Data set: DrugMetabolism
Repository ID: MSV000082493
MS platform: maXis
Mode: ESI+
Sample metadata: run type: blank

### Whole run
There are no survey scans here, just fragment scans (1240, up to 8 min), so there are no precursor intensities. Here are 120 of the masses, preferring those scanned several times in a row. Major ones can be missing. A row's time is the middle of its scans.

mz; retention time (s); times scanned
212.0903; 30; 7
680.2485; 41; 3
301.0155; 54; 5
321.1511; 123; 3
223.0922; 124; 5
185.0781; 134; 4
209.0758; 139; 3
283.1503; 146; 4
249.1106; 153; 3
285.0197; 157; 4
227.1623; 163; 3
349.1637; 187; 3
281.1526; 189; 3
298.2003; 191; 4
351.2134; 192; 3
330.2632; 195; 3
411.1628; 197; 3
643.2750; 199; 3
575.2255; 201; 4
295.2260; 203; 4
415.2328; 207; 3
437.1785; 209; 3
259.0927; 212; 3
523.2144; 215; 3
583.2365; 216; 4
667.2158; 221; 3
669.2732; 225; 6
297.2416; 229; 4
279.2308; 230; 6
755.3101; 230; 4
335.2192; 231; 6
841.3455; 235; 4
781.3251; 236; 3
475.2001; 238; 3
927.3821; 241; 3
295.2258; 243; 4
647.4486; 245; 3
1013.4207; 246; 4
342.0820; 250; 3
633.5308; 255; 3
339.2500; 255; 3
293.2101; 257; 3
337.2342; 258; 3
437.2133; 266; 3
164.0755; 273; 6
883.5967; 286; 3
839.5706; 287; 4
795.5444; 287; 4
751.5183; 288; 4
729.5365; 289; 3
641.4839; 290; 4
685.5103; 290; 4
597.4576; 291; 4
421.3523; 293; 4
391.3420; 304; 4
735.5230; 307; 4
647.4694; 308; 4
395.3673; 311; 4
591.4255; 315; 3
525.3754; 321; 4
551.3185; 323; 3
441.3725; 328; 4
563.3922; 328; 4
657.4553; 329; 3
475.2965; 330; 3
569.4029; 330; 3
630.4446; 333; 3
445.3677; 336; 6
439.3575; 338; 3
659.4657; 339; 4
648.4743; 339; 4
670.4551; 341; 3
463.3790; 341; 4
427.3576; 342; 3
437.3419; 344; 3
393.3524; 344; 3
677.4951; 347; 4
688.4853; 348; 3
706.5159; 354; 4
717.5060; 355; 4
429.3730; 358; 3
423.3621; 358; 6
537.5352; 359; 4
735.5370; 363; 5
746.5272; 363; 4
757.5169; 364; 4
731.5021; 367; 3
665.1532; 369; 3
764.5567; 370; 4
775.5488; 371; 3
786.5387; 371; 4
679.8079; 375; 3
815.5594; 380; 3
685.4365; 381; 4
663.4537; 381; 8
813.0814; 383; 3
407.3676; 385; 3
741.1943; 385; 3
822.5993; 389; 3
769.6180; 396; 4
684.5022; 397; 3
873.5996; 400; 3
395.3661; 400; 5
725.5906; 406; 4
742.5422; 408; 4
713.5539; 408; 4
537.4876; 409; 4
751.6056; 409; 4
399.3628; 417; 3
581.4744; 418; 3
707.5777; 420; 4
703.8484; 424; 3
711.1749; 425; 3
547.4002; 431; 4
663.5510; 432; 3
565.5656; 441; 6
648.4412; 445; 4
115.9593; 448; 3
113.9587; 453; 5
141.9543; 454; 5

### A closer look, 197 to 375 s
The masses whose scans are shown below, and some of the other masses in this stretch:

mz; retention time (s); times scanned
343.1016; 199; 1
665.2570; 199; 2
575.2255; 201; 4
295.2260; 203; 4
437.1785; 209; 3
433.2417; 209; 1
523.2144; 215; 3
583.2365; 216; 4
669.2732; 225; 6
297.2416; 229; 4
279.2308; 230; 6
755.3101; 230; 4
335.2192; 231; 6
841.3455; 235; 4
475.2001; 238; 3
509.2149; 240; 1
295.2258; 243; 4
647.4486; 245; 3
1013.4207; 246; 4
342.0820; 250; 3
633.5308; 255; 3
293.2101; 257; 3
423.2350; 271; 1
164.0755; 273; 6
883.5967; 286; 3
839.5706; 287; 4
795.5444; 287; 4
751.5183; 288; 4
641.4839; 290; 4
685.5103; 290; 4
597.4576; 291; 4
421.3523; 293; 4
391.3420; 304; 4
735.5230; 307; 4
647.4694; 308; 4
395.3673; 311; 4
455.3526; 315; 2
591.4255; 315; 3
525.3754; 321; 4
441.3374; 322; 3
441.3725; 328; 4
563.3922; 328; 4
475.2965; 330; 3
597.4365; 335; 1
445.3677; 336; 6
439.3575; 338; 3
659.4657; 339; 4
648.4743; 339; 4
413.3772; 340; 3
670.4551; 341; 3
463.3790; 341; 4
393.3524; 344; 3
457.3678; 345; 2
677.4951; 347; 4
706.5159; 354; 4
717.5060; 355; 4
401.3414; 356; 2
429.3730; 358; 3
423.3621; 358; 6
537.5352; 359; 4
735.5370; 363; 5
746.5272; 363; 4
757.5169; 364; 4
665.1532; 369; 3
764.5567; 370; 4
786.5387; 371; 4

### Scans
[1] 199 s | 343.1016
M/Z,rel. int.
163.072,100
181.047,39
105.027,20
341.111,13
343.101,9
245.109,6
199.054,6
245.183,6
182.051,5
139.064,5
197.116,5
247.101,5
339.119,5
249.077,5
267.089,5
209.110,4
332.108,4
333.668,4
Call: Losses from the precursor: C6H10O5 to 181.047. Tentative composition C15H19O9+. May be an in-source fragment. Some main peaks are unassigned, so the spectrum may be mixed.

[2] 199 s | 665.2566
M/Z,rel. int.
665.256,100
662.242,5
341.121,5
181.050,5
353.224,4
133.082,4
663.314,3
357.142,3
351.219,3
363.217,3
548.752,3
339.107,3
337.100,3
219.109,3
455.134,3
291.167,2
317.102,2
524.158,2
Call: Ion formula C34H42NaO12+; adduct and structure open. This ion alone may not settle the call.

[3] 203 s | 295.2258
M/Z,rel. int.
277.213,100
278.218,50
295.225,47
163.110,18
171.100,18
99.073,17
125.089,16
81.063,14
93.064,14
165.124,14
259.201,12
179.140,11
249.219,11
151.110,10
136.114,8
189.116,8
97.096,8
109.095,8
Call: Ion formula C18H31O3+; adduct and structure open. (p = 0.98).
Candidates for C18H30O3 [M+H]+, with the chance of each:
  8-(5-hexylfuran-2-yl)octanoic acid, CCCCCCc1ccc(CCCCCCCC(=O)O)o1: 7%
  not listed: 93%

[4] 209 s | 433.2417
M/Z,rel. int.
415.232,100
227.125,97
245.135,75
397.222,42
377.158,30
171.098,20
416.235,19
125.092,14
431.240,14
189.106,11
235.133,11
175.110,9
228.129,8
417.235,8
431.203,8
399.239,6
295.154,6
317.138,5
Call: Tentative composition C21H37O9+.

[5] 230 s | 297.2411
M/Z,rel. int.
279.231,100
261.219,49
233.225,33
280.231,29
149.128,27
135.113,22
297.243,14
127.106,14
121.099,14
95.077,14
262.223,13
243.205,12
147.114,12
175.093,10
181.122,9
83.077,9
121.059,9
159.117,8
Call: Ion formula C18H33O3+; adduct and structure open. (p = 0.99)

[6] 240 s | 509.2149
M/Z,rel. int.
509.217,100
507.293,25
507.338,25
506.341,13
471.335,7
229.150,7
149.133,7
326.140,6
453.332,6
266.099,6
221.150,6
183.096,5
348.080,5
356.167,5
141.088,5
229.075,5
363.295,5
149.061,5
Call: Fragments with one fitting formula: 149.133 C11H17+.

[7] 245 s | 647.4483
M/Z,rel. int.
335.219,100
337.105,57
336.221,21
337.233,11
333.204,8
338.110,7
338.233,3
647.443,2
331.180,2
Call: Ion formula C36H64NaO8+; adduct and structure open. (p = 0.98)

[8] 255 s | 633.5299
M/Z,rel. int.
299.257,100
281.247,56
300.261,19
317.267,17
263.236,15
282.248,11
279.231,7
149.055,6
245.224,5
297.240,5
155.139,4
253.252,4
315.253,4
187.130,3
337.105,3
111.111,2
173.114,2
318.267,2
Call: Ion formula C36H73O8+; adduct and structure open. (p = 1.00)

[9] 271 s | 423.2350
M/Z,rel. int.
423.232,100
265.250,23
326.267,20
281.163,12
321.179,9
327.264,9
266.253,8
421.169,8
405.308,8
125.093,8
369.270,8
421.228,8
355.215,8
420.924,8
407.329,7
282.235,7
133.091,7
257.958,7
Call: Unknown.

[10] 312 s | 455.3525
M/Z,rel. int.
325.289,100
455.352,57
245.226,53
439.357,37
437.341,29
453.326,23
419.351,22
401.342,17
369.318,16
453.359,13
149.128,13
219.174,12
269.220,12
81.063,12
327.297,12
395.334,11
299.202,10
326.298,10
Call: Ion formula C30H47O3+; adduct and structure open. (p = 0.99)

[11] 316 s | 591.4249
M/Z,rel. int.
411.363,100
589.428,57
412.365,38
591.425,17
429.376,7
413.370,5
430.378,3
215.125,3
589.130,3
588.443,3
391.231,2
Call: C35H59O7+; most likely C35H58O7 as [M+H]+. No structure assigned. (p = 0.94).
Candidates for C35H58O7 [M+H]+, with the chance of each:
  CCC(CCC(C)C1CCC2C3C(=O)C=C4CC(OC5OC(CO)C(O)C(O)C5O)CCC4(C)C3CCC12C)C(C)C: 47%
  not listed: 53%

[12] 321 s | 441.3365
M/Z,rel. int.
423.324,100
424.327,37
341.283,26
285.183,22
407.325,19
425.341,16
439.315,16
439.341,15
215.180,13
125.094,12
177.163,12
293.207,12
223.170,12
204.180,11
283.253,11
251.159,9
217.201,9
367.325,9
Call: Tentative composition C29H45O3+. (p = 0.88)

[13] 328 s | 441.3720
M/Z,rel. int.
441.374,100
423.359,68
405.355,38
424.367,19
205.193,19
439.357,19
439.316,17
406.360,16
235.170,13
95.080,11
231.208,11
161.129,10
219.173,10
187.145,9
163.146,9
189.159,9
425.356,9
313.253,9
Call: C30H49O2+; most likely C30H48O2 as [M+H]+. No structure assigned. (p = 0.95)

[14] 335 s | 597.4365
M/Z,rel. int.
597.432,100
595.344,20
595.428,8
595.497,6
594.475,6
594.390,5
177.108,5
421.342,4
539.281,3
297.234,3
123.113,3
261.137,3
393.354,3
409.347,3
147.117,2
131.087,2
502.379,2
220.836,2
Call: Fragments with one fitting formula: 147.117 C11H15+.

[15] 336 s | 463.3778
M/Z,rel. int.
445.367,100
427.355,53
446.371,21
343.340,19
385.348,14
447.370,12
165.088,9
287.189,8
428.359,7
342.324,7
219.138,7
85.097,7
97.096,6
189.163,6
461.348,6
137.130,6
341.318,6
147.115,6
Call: Tentative composition C29H51O4+. (p = 0.88)

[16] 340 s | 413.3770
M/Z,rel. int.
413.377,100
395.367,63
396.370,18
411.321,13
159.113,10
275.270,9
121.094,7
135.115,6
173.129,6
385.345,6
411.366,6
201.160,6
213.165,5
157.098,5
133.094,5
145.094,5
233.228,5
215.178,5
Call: Ion formula C29H49O+; adduct and structure open. (p = 0.99).
Candidates for C29H48O [M+H]+, with the chance of each:
  4,4-dimethyl-8,14-cholestadien-3beta-ol, CC(C)CCCC(C)C1CC=C2C3=C(CCC21C)C1(C)CCC(O)C(C)(C)C1CC3: 20%
  CC(C)CCCC(C)C1CCC2C3=CC=C4CCC(O)CCC4(C)C(CCC21C)C3: 4%
  C=C1C(=CC=C2CCCC3(C)C2CCC3C(C)CCCC(C)C)CC(O)CC1CC: 3%
  not listed: 73%

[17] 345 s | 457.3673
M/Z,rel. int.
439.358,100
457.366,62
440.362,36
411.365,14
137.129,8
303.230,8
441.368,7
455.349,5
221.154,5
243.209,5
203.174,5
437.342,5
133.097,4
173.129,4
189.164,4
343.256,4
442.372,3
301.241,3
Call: C30H49O3+; most likely C30H48O3 as [M+H]+. No structure assigned. (p = 0.95).
Candidates for C30H48O3 [M+H]+, with the chance of each:
  Bryonolic acid, CC1(C(=O)O)CCC2(C)CCC3(C)C4=C(CCC3(C)C2C1)C1(C)CCC(O)C(C)(C)C1CC4: 22%
  Beta-Peltoboykinolic Acid, CC1(C)CCC2(C)CCC3(C(=O)O)C(=CCC4C5(C)CCC(O)C(C)(C)C5CCC43C)C2C1: 11%
  Polpunonic acid, CC1C(=O)CCC2C1(C)CCC1C2(C)CCC2(C)C3CC(C)(C(=O)O)CCC3(C)CCC12C: 7%
  Katonic acid, CC1(C(=O)O)CCC2(C)CCC3(C)C(=CCC4C5(C)CCC(O)C(C)(C)C5CCC43C)C2C1: 5%
  not listed: 55%

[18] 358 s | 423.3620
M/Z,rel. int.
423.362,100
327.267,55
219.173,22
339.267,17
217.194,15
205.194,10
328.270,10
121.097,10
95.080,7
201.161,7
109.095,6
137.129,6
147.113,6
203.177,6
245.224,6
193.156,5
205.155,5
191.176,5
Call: C30H47O+; most likely C30H46O as [M+H]+. No structure assigned. (p = 0.85)

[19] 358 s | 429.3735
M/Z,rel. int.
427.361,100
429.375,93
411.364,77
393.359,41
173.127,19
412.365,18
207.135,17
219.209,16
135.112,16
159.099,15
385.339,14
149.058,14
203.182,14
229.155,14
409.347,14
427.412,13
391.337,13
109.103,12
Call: Losses from the precursor: H2O to 411.364. Tentative composition C29H49O2+.

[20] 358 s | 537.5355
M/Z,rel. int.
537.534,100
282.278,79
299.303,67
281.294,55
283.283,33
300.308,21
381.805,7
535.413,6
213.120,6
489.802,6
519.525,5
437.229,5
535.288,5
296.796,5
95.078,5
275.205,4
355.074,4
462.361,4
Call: [M+H]+ of C34H68N2O2; a weak lead is N-[2-(hexadecanoylamino)ethyl]hexadecanamide, CCCCCCCCCCCCCCCC(=O)NCCNC(=O)CCCCCCCCCCCCCCC or something close to it. (p = 0.63)

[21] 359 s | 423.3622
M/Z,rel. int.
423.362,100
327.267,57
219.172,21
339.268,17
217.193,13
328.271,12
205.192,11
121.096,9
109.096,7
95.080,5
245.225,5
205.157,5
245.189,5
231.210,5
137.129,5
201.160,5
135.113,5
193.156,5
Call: C30H47O+; most likely C30H46O as [M+H]+. No structure assigned. (p = 0.85)

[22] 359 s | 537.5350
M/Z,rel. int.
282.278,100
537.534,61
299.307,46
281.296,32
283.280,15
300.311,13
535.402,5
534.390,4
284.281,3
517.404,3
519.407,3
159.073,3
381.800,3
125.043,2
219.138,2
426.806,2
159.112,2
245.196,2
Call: [M+H]+ of C34H68N2O2; a weak lead is N-[2-(hexadecanoylamino)ethyl]hexadecanamide, CCCCCCCCCCCCCCCC(=O)NCCNC(=O)CCCCCCCCCCCCCCC or something close to it. (p = 0.65)

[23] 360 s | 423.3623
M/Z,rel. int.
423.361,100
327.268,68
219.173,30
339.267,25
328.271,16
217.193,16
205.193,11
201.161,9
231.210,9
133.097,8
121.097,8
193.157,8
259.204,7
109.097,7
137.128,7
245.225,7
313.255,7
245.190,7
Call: C30H47O+; most likely C30H46O as [M+H]+. No structure assigned. (p = 0.85)

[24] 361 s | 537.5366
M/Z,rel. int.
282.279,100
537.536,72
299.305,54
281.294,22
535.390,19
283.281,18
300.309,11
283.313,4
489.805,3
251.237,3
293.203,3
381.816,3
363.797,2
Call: [M+H]+ of C34H68N2O2; a weak lead is N-[2-(hexadecanoylamino)ethyl]hexadecanamide, CCCCCCCCCCCCCCCC(=O)NCCNC(=O)CCCCCCCCCCCCCCC or something close to it. A better scan would help confirm this. (p = 0.63)

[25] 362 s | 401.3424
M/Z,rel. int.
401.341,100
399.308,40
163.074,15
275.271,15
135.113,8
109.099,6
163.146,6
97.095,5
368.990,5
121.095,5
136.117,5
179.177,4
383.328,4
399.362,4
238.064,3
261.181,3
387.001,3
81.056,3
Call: Ion formula C27H45O2+; adduct and structure open. A better scan would help confirm this.

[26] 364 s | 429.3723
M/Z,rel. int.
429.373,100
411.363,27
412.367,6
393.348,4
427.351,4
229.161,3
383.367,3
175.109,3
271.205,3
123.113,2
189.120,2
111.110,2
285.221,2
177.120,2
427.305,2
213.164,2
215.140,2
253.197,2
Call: Ion formula C29H49O2+; adduct and structure open. (p = 0.97)

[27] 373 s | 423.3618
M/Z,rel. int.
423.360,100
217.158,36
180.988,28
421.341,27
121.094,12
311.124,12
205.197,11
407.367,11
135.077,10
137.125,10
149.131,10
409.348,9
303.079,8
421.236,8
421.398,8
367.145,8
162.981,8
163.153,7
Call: Tentative composition C30H47O+. A better scan would help confirm this.

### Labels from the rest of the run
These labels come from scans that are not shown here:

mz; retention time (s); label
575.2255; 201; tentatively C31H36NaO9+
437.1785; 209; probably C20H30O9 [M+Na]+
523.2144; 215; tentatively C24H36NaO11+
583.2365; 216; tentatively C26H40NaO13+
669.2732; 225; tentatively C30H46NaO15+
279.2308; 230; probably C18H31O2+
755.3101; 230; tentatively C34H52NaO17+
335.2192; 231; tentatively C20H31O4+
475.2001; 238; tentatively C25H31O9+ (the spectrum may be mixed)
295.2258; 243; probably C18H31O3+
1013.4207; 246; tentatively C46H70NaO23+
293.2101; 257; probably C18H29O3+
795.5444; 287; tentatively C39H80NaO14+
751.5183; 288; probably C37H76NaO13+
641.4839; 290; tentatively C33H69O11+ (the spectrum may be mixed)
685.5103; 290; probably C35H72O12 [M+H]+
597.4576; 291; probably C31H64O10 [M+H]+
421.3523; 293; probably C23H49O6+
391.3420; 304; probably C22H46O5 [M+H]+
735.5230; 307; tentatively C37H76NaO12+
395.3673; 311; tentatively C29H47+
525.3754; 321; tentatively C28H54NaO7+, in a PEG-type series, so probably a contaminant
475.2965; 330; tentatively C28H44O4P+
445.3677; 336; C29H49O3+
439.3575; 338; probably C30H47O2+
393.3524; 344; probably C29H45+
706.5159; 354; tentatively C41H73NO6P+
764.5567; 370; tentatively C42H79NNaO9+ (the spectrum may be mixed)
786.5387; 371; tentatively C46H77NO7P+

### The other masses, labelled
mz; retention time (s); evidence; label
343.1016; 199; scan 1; tentatively C15H19O9+ (the spectrum may be mixed)
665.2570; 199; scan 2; probably C34H42NaO12+
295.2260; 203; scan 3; C18H31O3+
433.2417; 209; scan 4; tentatively C21H37O9+
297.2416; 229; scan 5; C18H33O3+
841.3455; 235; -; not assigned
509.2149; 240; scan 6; not assigned
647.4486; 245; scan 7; C36H64NaO8+
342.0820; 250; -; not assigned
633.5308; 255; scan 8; C36H73O8+
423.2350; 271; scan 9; not assigned
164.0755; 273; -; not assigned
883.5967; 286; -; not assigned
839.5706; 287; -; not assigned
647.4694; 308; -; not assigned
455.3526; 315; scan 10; C30H47O3+
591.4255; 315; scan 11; probably C35H58O7 [M+H]+
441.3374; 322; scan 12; tentatively C29H45O3+
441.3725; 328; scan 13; probably C30H48O2 [M+H]+
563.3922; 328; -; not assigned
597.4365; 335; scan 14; not assigned
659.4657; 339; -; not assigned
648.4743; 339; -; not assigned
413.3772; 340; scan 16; C29H49O+
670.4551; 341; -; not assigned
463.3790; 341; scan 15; tentatively C29H51O4+
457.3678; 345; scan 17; probably C30H48O3 [M+H]+
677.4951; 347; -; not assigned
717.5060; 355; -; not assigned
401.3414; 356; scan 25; probably C27H45O2+
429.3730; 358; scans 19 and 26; tentatively C29H49O2+
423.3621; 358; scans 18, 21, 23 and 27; probably C30H46O [M+H]+
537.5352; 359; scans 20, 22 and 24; tentatively N-[2-(hexadecanoylamino)ethyl]hexadecanamide or an isomer, C34H68N2O2 [M+H]+, usually a lab contaminant
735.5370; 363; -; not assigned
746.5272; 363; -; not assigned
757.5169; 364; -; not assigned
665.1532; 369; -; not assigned